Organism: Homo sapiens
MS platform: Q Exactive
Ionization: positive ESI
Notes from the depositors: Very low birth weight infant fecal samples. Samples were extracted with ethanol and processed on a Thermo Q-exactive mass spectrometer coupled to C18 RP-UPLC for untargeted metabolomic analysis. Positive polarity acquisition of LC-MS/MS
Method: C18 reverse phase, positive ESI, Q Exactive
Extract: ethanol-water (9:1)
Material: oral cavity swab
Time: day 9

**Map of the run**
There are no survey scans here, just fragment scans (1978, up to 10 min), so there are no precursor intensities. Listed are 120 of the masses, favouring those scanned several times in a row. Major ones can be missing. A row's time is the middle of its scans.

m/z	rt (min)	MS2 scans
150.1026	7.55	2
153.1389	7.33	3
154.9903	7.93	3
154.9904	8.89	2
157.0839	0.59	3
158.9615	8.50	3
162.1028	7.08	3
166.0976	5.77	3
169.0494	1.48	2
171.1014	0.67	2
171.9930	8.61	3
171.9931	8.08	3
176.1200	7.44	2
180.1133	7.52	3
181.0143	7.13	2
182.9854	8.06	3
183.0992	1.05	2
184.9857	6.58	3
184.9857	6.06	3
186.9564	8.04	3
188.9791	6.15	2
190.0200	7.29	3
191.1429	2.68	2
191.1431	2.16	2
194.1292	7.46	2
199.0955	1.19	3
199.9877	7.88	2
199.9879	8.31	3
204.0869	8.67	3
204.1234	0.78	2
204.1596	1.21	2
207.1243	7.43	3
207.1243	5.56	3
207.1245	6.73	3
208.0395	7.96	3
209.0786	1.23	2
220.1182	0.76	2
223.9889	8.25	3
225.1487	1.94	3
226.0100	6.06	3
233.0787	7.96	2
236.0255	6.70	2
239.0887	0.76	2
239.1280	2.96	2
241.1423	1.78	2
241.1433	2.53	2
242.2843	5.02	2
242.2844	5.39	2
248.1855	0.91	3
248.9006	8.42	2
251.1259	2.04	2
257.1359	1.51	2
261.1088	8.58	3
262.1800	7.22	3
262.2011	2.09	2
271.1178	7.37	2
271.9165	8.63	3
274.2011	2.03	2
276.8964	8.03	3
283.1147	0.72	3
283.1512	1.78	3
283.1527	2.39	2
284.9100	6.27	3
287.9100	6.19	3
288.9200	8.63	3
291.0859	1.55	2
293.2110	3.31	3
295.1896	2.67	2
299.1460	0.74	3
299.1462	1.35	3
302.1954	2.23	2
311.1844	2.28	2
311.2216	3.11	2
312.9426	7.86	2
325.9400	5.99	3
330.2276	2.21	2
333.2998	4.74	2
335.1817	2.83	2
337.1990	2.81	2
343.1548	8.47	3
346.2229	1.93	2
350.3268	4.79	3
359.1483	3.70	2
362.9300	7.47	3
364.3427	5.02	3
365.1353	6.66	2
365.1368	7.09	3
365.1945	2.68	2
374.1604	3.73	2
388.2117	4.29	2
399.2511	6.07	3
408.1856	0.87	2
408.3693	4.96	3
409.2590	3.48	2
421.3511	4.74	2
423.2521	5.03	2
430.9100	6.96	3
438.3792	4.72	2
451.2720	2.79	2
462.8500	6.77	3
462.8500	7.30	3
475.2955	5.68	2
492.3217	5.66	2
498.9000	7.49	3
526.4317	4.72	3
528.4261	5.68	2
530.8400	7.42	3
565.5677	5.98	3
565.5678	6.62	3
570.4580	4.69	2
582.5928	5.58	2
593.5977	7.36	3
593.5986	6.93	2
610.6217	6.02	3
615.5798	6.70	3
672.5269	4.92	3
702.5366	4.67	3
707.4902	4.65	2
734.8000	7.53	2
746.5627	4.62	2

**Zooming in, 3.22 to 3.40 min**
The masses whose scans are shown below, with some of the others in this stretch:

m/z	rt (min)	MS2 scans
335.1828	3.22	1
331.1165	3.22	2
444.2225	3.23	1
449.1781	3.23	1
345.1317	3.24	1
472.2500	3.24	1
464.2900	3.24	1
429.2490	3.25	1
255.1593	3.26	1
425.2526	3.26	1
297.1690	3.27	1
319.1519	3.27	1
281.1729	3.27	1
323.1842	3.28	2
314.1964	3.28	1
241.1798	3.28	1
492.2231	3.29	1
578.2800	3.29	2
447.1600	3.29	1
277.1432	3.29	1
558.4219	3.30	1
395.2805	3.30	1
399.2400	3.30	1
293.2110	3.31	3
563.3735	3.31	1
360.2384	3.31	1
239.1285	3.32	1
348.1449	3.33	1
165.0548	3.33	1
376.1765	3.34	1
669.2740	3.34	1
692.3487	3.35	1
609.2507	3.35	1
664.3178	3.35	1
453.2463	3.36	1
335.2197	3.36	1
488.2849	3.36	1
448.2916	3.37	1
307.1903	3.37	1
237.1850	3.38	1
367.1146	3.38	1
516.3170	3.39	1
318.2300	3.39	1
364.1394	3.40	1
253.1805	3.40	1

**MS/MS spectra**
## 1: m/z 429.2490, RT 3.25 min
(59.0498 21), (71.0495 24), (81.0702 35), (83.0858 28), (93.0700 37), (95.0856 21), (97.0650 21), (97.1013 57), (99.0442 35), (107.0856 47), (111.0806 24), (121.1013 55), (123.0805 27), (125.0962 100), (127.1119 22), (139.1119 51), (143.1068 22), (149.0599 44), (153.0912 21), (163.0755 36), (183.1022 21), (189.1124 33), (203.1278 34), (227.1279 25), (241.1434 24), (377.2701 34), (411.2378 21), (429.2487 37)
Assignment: Ion formula C22H37O8+; adduct and structure open. Confidence 0.98.
Assigned peaks:
- 59.0498 = C3H7O+
- 71.0495 = C4H7O+
- 81.0702 = C6H9+
- 83.0858 = C6H11+
- 93.0700 = C7H9+
- 95.0856 = C7H11+
- 97.0650 = C6H9O+
- 97.1013 = C7H13+
- 99.0442 = C5H7O2+
- 107.0856 = C8H11+
- 111.0806 = C7H11O+
- 121.1013 = C9H13+
- 123.0805 = C8H11O+
- 125.0962 = C8H13O+
- 127.1119 = C8H15O+
- 139.1119 = C9H15O+
- 143.1068 = C8H15O2+
- 149.0599 = C9H9O2+
- 153.0912 = C9H13O2+
- 163.0755 = C10H11O2+
- 183.1022 = C10H15O3+
- 189.1124 = C9H17O4+
- 203.1278 = C10H19O4+
- 227.1279 = C12H19O4+
- 241.1434 = C13H21O4+
- 411.2378 = C22H35O7+ (loss of H2O)
- 429.2487 = precursor

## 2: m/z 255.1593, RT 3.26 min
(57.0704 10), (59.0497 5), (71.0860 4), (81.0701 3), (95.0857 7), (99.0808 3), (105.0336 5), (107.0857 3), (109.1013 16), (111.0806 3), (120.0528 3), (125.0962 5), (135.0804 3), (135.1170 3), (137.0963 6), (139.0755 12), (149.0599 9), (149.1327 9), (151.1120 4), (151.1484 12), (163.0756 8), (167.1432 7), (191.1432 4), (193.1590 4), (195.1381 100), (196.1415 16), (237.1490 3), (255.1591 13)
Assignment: C14H23O4+; most likely C14H22O4 as [M+H]+. No structure assigned. Confidence 0.88.
Assigned peaks:
- 57.0704 = C4H9+
- 59.0497 = C3H7O+
- 95.0857 = C7H11+
- 105.0336 = C7H5O+
- 109.1013 = C8H13+
- 125.0962 = C8H13O+
- 137.0963 = C9H13O+
- 139.0755 = C8H11O2+
- 149.1327 = C11H17+
- 151.1484 = C11H19+
- 167.1432 = C11H19O+ (loss of C3H4O3)
- 191.1432 = C13H19O+ (loss of CH2O2 + H2O)
- 195.1381 = C12H19O2+ (loss of C2H4O2)
- 255.1591 = precursor

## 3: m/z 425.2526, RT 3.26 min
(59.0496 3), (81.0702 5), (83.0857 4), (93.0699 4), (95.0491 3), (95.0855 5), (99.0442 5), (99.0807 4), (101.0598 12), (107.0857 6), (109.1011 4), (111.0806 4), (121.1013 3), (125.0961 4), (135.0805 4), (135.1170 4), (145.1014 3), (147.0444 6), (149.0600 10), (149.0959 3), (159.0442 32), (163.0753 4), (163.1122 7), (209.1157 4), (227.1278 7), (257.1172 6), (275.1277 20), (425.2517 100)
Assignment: Ion formula probably C21H38NaO7+. This scan alone may not settle the call. Confidence 0.72.
Assigned peaks:
- 59.0496 = C3H7O+
- 81.0702 = C6H9+
- 83.0857 = C6H11+
- 93.0699 = C7H9+
- 95.0491 = C6H7O+
- 95.0855 = C7H11+
- 99.0442 = C5H7O2+
- 99.0807 = C6H11O+
- 101.0598 = C5H9O2+
- 107.0857 = C8H11+
- 109.1011 = C8H13+
- 111.0806 = C7H11O+
- 121.1013 = C9H13+
- 125.0961 = C8H13O+
- 135.0805 = C9H11O+
- 135.1170 = C10H15+
- 145.1014 = C11H13+
- 147.0444 = C9H7O2+
- 149.0600 = C9H9O2+
- 149.0959 = C10H13O+
- 159.0442 = C10H7O2+
- 163.0753 = C10H11O2+
- 163.1122 = C11H15O+
- 209.1157 = C10H18NaO3+
- 227.1278 = C12H19O4+
- 425.2517 = precursor

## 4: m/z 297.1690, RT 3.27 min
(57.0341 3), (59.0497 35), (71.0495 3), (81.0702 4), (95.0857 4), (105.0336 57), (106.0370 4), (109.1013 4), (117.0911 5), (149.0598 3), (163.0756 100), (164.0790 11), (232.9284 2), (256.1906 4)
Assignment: C16H25O5+; most likely C16H24O5 as [M+H]+. No structure assigned. Confidence 0.93. Class: Benzene and substituted derivatives.
Assigned peaks:
- 59.0497 = C3H7O+
- 81.0702 = C6H9+
- 95.0857 = C7H11+
- 105.0336 = C7H5O+
- 117.0911 = C6H13O2+
- 163.0756 = C10H11O2+
Ranked candidates for C16H24O5 [M+H]+:
- CC(CO)OCC(C)OCC(C)OC(=O)c1ccccc1, p=0.19
- 2-[2-(2-hydroxypropoxy)propoxy]propyl benzoate, CC(O)COC(C)COC(C)COC(=O)c1ccccc1, p=0.05
- not listed, p=0.76

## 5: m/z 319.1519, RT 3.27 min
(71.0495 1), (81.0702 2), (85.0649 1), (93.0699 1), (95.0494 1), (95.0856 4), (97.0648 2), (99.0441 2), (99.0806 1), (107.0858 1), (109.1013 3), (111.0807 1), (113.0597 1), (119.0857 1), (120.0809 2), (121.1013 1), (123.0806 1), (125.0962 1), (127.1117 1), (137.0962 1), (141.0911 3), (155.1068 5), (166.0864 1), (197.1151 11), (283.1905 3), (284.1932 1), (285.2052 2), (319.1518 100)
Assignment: Appears at about the same time as scan 4, and the two masses fit one molecule, C16H24O5, as [M+H]+ there and [M+Na]+ here. Without that clue: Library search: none. No formula scored well. By mass alone: 155.1068 C9H15O2+, 141.0911 C8H13O2+, 137.0962 C9H13O+, 125.0962 C8H13O+, 123.0806 C8H11O+, 121.1013 C9H13+, 120.0809 C8H10N+, 119.0857 C9H11+, 111.0807 C7H11O+, 109.1013 C8H13+, 107.0858 C8H11+, 99.0806 C6H11O+, 99.0441 C5H7O2+, 95.0856 C7H11+, 95.0494 C6H7O+, 93.0699 C7H9+, 85.0649 C5H9O+, 81.0702 C6H9+, 71.0495 C4H7O+. Commonly read as 120.0809 (phenylalanine immonium), though other structures fit.

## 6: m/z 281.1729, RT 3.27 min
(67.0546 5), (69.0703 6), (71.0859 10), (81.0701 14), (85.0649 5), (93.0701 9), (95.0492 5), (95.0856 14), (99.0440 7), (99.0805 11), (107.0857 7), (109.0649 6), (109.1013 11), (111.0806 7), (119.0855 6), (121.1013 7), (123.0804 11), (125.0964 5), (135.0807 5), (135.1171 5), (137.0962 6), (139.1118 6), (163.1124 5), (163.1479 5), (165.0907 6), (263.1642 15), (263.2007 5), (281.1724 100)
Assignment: Ion formula C14H26NaO4+; adduct and structure open. This scan alone may not settle the call. Confidence 0.91.
Assigned peaks:
- 67.0546 = C5H7+
- 69.0703 = C5H9+
- 71.0859 = C5H11+
- 81.0701 = C6H9+
- 85.0649 = C5H9O+
- 93.0701 = C7H9+
- 95.0492 = C6H7O+
- 95.0856 = C7H11+
- 99.0440 = C5H7O2+
- 99.0805 = C6H11O+
- 107.0857 = C8H11+
- 109.0649 = C7H9O+
- 109.1013 = C8H13+
- 111.0806 = C7H11O+
- 119.0855 = C9H11+
- 121.1013 = C9H13+
- 123.0804 = C8H11O+
- 125.0964 = C8H13O+
- 135.0807 = C9H11O+
- 135.1171 = C10H15+
- 137.0962 = C9H13O+
- 139.1118 = C9H15O+
- 163.1124 = C11H15O+
- 163.1479 = C12H19+
- 281.1724 = precursor
Ranked candidates for C14H26O4 [M+Na]+:
- Tetradecanedioic acid, O=C(O)CCCCCCCCCCCCC(=O)O, p=0.14
- not listed, p=0.86

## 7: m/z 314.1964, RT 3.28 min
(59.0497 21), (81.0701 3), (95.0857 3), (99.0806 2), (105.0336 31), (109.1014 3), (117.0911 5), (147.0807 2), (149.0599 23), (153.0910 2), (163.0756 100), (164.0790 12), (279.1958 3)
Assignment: Comes out with scan 4, and the two masses fit one molecule, C16H24O5, as [M+H]+ there and [M+NH4]+ here. The ion is then C16H28NO5+.
Assigned peaks:
- 59.0497 = C3H7O+
- 105.0336 = C7H5O+
- 117.0911 = C6H13O2+
- 149.0599 = C9H9O2+
- 163.0756 = C10H11O2+

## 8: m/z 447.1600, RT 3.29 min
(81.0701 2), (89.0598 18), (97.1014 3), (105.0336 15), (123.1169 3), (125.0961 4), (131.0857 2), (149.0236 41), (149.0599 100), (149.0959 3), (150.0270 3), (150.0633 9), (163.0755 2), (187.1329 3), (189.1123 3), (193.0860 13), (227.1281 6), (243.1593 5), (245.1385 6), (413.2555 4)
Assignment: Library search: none. Ranked ion formulas (unconfirmed): C18H27N2O11+, score 0.27. By mass alone: 89.0598 C4H9O2+. Commonly read as 89.0598 (polyethylene glycol unit), though other structures fit.

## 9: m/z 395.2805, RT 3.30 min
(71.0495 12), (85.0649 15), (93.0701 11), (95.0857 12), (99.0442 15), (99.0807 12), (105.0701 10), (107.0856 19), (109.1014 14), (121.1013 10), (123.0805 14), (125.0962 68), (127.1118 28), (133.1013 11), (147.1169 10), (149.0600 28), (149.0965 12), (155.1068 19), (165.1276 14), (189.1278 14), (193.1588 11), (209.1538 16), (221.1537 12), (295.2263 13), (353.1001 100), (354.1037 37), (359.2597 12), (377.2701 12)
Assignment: Ion formula probably C23H39O5+. This scan alone may not settle the call. Confidence 0.80.
Assigned peaks:
- 71.0495 = C4H7O+
- 85.0649 = C5H9O+
- 93.0701 = C7H9+
- 95.0857 = C7H11+
- 99.0442 = C5H7O2+
- 99.0807 = C6H11O+
- 105.0701 = C8H9+
- 107.0856 = C8H11+
- 109.1014 = C8H13+
- 121.1013 = C9H13+
- 123.0805 = C8H11O+
- 125.0962 = C8H13O+
- 127.1118 = C8H15O+
- 133.1013 = C10H13+
- 147.1169 = C11H15+
- 149.0600 = C9H9O2+
- 149.0965 = C10H13O+
- 155.1068 = C9H15O2+
- 165.1276 = C11H17O+
- 189.1278 = C13H17O+
- 193.1588 = C13H21O+
- 209.1538 = C13H21O2+
- 221.1537 = C14H21O2+
- 295.2263 = C18H31O3+
- 359.2597 = C23H35O3+ (loss of 2 H2O)
- 377.2701 = C23H37O4+ (loss of H2O)

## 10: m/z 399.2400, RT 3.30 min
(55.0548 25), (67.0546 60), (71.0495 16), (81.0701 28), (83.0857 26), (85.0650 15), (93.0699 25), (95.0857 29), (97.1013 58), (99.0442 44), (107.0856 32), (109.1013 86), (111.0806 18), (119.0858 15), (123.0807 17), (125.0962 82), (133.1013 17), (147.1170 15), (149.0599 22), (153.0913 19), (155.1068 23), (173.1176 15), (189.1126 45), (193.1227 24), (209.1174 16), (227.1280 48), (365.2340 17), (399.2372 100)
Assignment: Ion formula probably C21H35O7+. This scan alone may not settle the call. Confidence 0.74.
Assigned peaks:
- 55.0548 = C4H7+
- 67.0546 = C5H7+
- 71.0495 = C4H7O+
- 81.0701 = C6H9+
- 83.0857 = C6H11+
- 85.0650 = C5H9O+
- 93.0699 = C7H9+
- 95.0857 = C7H11+
- 97.1013 = C7H13+
- 99.0442 = C5H7O2+
- 107.0856 = C8H11+
- 109.1013 = C8H13+
- 111.0806 = C7H11O+
- 119.0858 = C9H11+
- 123.0807 = C8H11O+
- 125.0962 = C8H13O+
- 133.1013 = C10H13+
- 147.1170 = C11H15+
- 149.0599 = C9H9O2+
- 153.0913 = C9H13O2+
- 155.1068 = C9H15O2+
- 173.1176 = C9H17O3+
- 189.1126 = C9H17O4+
- 193.1227 = C12H17O2+
- 209.1174 = C12H17O3+
- 227.1280 = C12H19O4+
- 399.2372 = precursor

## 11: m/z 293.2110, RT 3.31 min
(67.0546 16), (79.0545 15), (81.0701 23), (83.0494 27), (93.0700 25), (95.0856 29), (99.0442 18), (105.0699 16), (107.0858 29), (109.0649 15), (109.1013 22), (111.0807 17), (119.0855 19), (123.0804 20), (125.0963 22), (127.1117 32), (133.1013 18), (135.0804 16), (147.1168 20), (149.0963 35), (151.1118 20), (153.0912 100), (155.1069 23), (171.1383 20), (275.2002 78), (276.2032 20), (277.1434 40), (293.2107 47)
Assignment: Ion formula C18H29O3+; adduct and structure open. Confidence 1.00.
Assigned peaks:
- 67.0546 = C5H7+
- 79.0545 = C6H7+
- 81.0701 = C6H9+
- 83.0494 = C5H7O+
- 93.0700 = C7H9+
- 95.0856 = C7H11+
- 99.0442 = C5H7O2+
- 105.0699 = C8H9+
- 107.0858 = C8H11+
- 109.0649 = C7H9O+
- 109.1013 = C8H13+
- 111.0807 = C7H11O+
- 119.0855 = C9H11+
- 123.0804 = C8H11O+
- 125.0963 = C8H13O+
- 127.1117 = C8H15O+
- 133.1013 = C10H13+
- 135.0804 = C9H11O+
- 147.1168 = C11H15+
- 149.0963 = C10H13O+
- 151.1118 = C10H15O+
- 153.0912 = C9H13O2+
- 155.1069 = C9H15O2+
- 171.1383 = C10H19O2+
- 275.2002 = C18H27O2+ (loss of H2O)
- 293.2107 = precursor

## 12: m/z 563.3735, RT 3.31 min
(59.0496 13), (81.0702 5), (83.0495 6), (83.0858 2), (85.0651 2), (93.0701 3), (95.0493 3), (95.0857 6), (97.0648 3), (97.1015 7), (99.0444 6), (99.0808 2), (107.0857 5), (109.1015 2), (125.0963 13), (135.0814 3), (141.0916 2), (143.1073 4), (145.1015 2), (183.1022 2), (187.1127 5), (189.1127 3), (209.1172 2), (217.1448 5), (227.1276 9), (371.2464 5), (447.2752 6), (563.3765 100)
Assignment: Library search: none. No formula scored well. By mass alone: 145.1015 C11H13+, 143.1073 C8H15O2+, 141.0916 C8H13O2+, 135.0814 C9H11O+, 125.0963 C8H13O+, 109.1015 C8H13+, 107.0857 C8H11+, 99.0808 C6H11O+, 99.0444 C5H7O2+, 97.1015 C7H13+, 95.0857 C7H11+, 95.0493 C6H7O+, 93.0701 C7H9+, 85.0651 C5H9O+, 83.0858 C6H11+, 83.0495 C5H7O+, 81.0702 C6H9+, 59.0496 C3H7O+.

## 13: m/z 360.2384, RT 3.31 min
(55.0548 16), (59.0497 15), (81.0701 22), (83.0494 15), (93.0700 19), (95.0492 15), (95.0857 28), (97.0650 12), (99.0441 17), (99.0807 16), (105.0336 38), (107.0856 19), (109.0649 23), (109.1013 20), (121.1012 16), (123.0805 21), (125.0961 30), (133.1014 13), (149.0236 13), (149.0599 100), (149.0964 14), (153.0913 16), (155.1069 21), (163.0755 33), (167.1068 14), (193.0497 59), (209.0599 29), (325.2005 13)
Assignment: C18H34NO6+; most likely C18H30O6 as [M+NH4]+. No structure assigned. Confidence 0.81.
Assigned peaks:
- 55.0548 = C4H7+
- 59.0497 = C3H7O+
- 81.0701 = C6H9+
- 83.0494 = C5H7O+
- 93.0700 = C7H9+
- 95.0492 = C6H7O+
- 95.0857 = C7H11+
- 97.0650 = C6H9O+
- 99.0441 = C5H7O2+
- 99.0807 = C6H11O+
- 105.0336 = C7H5O+
- 107.0856 = C8H11+
- 109.0649 = C7H9O+
- 109.1013 = C8H13+
- 121.1012 = C9H13+
- 123.0805 = C8H11O+
- 125.0961 = C8H13O+
- 133.1014 = C10H13+
- 149.0236 = C8H5O3+
- 149.0599 = C9H9O2+
- 149.0964 = C10H13O+
- 153.0913 = C9H13O2+
- 155.1069 = C9H15O2+
- 163.0755 = C10H11O2+
- 167.1068 = C10H15O2+
- 193.0497 = C10H9O4+
- 325.2005 = C18H29O5+ (loss of H2O + NH3)

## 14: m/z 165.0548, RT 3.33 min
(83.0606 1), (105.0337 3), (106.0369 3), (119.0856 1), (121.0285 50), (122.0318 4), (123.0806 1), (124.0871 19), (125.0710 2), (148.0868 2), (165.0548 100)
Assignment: Ion formula probably C9H9O3+. Confidence 0.67.
Assigned peaks:
- 105.0337 = C7H5O+ (loss of C2H4O2)
- 121.0285 = C7H5O2+ (loss of C2H4O)
- 165.0548 = precursor

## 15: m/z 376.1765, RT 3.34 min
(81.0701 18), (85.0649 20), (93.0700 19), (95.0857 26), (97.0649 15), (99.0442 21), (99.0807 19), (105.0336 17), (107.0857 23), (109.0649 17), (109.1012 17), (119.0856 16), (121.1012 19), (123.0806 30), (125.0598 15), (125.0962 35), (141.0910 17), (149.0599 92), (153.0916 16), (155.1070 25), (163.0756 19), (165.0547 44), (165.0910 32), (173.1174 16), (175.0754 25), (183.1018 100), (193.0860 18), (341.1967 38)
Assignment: Ion formula probably C20H26NO6+. This scan alone may not settle the call. Confidence 0.79.
Assigned peaks:
- 81.0701 = C6H9+
- 85.0649 = C5H9O+
- 93.0700 = C7H9+
- 95.0857 = C7H11+
- 97.0649 = C6H9O+
- 99.0442 = C5H7O2+
- 99.0807 = C6H11O+
- 105.0336 = C7H5O+
- 107.0857 = C8H11+
- 109.0649 = C7H9O+
- 109.1012 = C8H13+
- 119.0856 = C9H11+
- 121.1012 = C9H13+
- 123.0806 = C8H11O+
- 125.0598 = C7H9O2+
- 125.0962 = C8H13O+
- 141.0910 = C8H13O2+
- 149.0599 = C9H9O2+
- 153.0916 = C9H13O2+
- 155.1070 = C9H15O2+
- 163.0756 = C10H11O2+
- 165.0547 = C9H9O3+
- 165.0910 = C10H13O2+
- 173.1174 = C9H17O3+
- 175.0754 = C11H11O2+
- 183.1018 = C10H15O3+
- 193.0860 = C11H13O3+

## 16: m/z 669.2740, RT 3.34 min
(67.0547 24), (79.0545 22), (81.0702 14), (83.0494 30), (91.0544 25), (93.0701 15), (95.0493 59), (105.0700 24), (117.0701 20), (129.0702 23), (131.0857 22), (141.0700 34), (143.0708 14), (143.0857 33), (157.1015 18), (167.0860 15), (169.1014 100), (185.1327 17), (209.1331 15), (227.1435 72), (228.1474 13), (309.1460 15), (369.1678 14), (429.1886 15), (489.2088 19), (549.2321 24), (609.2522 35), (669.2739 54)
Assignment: C30H46NaO15+; most likely C30H46O15 as [M+Na]+. No structure assigned. Another ion of the same compound would help confirm this. Confidence 0.86.
Assigned peaks:
- 67.0547 = C5H7+
- 79.0545 = C6H7+
- 81.0702 = C6H9+
- 83.0494 = C5H7O+
- 91.0544 = C7H7+
- 93.0701 = C7H9+
- 95.0493 = C6H7O+
- 105.0700 = C8H9+
- 117.0701 = C9H9+
- 129.0702 = C10H9+
- 131.0857 = C10H11+
- 141.0700 = C11H9+
- 143.0708 = C7H11O3+
- 143.0857 = C11H11+
- 157.1015 = C12H13+
- 167.0860 = C13H11+
- 169.1014 = C13H13+
- 185.1327 = C14H17+
- 209.1331 = C16H17+
- 227.1435 = C16H19O+
- 309.1460 = C18H22NaO3+
- 369.1678 = C20H26NaO5+
- 429.1886 = C22H30NaO7+
- 489.2088 = C24H34NaO9+
- 609.2522 = C28H42NaO13+ (loss of C2H4O2)
- 669.2739 = precursor

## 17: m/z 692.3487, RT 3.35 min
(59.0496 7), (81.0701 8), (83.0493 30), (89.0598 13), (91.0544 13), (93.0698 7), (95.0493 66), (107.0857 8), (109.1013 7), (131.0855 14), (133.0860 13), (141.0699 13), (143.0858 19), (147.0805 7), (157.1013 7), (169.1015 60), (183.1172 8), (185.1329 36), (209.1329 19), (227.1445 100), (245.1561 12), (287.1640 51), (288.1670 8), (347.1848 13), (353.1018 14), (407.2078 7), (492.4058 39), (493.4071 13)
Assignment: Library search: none. No formula scored well. By mass alone: 169.1015 C13H13+, 157.1013 C12H13+, 143.0858 C11H11+, 141.0699 C11H9+, 133.0860 C6H13O3+, 131.0855 C10H11+, 109.1013 C8H13+, 107.0857 C8H11+, 95.0493 C6H7O+, 93.0698 C7H9+, 91.0544 C7H7+, 89.0598 C4H9O2+, 83.0493 C5H7O+, 81.0701 C6H9+, 59.0496 C3H7O+.

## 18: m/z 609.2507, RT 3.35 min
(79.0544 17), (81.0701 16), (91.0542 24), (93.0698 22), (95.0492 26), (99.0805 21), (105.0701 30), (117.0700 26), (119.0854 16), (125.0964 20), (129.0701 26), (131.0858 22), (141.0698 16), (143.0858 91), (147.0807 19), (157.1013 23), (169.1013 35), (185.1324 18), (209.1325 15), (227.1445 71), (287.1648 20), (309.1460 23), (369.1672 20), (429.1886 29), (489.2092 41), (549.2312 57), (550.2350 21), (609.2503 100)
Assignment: C28H42NaO13+; most likely C28H42O13 as [M+Na]+. No structure assigned. Confidence 0.84.
Assigned peaks:
- 79.0544 = C6H7+
- 81.0701 = C6H9+
- 91.0542 = C7H7+
- 93.0698 = C7H9+
- 95.0492 = C6H7O+
- 99.0805 = C6H11O+
- 105.0701 = C8H9+
- 117.0700 = C9H9+
- 119.0854 = C9H11+
- 125.0964 = C8H13O+
- 129.0701 = C10H9+
- 131.0858 = C10H11+
- 141.0698 = C11H9+
- 143.0858 = C11H11+
- 147.0807 = C10H11O+
- 157.1013 = C12H13+
- 169.1013 = C13H13+
- 185.1324 = C14H17+
- 209.1325 = C16H17+
- 287.1648 = C18H23O3+
- 309.1460 = C18H22NaO3+
- 369.1672 = C20H26NaO5+
- 429.1886 = C22H30NaO7+
- 489.2092 = C24H34NaO9+
- 549.2312 = C26H38NaO11+ (loss of C2H4O2)
- 609.2503 = precursor

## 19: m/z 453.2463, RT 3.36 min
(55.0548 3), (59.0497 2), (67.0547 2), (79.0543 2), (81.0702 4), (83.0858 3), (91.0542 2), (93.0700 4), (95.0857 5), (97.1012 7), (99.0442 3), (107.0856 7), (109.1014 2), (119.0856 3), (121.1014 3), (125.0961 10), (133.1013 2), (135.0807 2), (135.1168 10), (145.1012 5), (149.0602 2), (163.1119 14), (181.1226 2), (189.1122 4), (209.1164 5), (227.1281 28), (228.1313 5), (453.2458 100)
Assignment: Possibly a dimer of the ion at 227.1281. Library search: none. Ranked ion formulas (unconfirmed): C24H37O8+, score 0.12. By mass alone: 163.1119 C11H15O+, 145.1012 C11H13+, 135.1168 C10H15+, 135.0807 C9H11O+, 133.1013 C10H13+, 121.1014 C9H13+, 119.0856 C9H11+, 109.1014 C8H13+, 107.0856 C8H11+, 99.0442 C5H7O2+, 97.1012 C7H13+, 95.0857 C7H11+, 93.0700 C7H9+, 91.0542 C7H7+, 83.0858 C6H11+, 81.0702 C6H9+, 79.0543 C6H7+, 67.0547 C5H7+, 59.0497 C3H7O+, 55.0548 C4H7+.

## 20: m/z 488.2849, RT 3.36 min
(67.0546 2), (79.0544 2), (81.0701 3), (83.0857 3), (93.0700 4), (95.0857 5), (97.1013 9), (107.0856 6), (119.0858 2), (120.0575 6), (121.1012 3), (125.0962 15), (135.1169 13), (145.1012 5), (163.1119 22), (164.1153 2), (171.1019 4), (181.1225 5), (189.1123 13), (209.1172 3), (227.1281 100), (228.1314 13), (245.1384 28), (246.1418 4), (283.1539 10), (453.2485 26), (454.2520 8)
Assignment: Ion formula probably C24H42NO9+. Another ion of the same compound would help confirm this. Confidence 0.73.
Assigned peaks:
- 95.0857 = C7H11+
- 97.1013 = C7H13+
- 107.0856 = C8H11+
- 125.0962 = C8H13O+
- 135.1169 = C10H15+
- 145.1012 = C11H13+
- 163.1119 = C11H15O+
- 171.1019 = C9H15O3+
- 181.1225 = C11H17O2+
- 189.1123 = C9H17O4+
- 227.1281 = C12H19O4+
- 245.1384 = C12H21O5+
- 283.1539 = C15H23O5+
- 453.2485 = C24H37O8+ (loss of H2O + NH3)

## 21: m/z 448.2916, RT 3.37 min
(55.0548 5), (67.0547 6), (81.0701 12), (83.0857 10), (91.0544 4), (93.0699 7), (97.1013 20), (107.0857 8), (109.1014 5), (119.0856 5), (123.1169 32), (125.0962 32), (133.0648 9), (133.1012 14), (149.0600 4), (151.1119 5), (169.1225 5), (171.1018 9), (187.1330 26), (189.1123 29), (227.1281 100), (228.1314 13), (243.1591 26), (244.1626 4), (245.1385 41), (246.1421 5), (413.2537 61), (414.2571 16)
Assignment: Ion formula probably C22H42NO8+.
Assigned peaks:
- 55.0548 = C4H7+
- 67.0547 = C5H7+
- 81.0701 = C6H9+
- 83.0857 = C6H11+
- 93.0699 = C7H9+
- 97.1013 = C7H13+
- 107.0857 = C8H11+
- 109.1014 = C8H13+
- 119.0856 = C9H11+
- 123.1169 = C9H15+
- 125.0962 = C8H13O+
- 133.0648 = C9H9O+
- 133.1012 = C10H13+
- 149.0600 = C9H9O2+
- 151.1119 = C10H15O+
- 169.1225 = C10H17O2+
- 171.1018 = C9H15O3+
- 187.1330 = C10H19O3+
- 189.1123 = C9H17O4+
- 227.1281 = C12H19O4+
- 243.1591 = C13H23O4+
- 245.1385 = C12H21O5+
- 413.2537 = C22H37O7+ (loss of H2O + NH3)

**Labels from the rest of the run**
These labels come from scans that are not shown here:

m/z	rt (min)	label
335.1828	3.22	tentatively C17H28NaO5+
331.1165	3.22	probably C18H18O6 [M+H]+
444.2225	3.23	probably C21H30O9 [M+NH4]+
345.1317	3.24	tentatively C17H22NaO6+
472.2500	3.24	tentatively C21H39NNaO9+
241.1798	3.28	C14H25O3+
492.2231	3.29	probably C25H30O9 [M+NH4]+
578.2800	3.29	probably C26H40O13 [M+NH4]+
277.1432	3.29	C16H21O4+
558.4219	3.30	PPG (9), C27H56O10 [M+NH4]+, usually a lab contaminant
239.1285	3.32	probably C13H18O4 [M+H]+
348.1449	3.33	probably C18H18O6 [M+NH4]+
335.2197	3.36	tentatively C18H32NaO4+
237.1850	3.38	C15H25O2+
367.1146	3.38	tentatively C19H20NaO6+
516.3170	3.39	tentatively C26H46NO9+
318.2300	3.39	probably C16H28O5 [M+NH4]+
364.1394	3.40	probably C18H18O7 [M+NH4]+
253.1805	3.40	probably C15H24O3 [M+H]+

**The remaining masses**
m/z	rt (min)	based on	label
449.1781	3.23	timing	probably [M+Na]+ of the molecule that gives 444.2225 (C21H30O9)
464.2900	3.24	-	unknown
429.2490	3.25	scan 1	C22H37O8+
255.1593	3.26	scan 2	probably C14H22O4 [M+H]+
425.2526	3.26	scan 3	tentatively C21H38NaO7+
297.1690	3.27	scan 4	probably C16H24O5 [M+H]+
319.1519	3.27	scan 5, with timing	probably [M+Na]+ of the molecule that gives 297.1690 (C16H24O5)
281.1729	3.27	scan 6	probably C14H26NaO4+
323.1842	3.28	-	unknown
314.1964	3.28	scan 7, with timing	probably [M+NH4]+ of the molecule that gives 297.1690 (C16H24O5)
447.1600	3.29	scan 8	unknown
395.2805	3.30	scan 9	tentatively C23H39O5+
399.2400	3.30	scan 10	tentatively C21H35O7+
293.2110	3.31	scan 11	C18H29O3+
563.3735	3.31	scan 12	unknown
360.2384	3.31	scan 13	probably C18H30O6 [M+NH4]+
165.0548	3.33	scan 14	tentatively C9H9O3+
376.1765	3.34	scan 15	tentatively C20H26NO6+
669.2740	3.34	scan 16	probably C30H46O15 [M+Na]+
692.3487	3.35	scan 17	unknown
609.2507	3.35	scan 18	probably C28H42O13 [M+Na]+
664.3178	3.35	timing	probably [M+NH4]+ of the molecule that gives 669.2740 (C30H46O15)
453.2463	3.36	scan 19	unknown
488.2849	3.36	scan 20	tentatively C24H42NO9+
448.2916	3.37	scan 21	tentatively C22H42NO8+
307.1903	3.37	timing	probably [M+H-2H2O]+ of the molecule that gives 360.2384 (C18H30O6)

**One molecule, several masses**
- At 3.23 min, 2 masses probably come from one molecule, C21H30O9: 444.2225 [M+NH4]+ and 449.1781 [M+Na]+.
- At 3.27 min, 3 masses probably come from one molecule, C16H24O5: 297.1690 [M+H]+, 319.1519 [M+Na]+ and 314.1964 [M+NH4]+.
- At 3.31 min, 2 masses probably come from one molecule, C18H30O6: 360.2384 [M+NH4]+ and 307.1903 [M+H-2H2O]+.
- At 3.34 min, 2 masses probably come from one molecule, C30H46O15: 669.2740 [M+Na]+ and 664.3178 [M+NH4]+.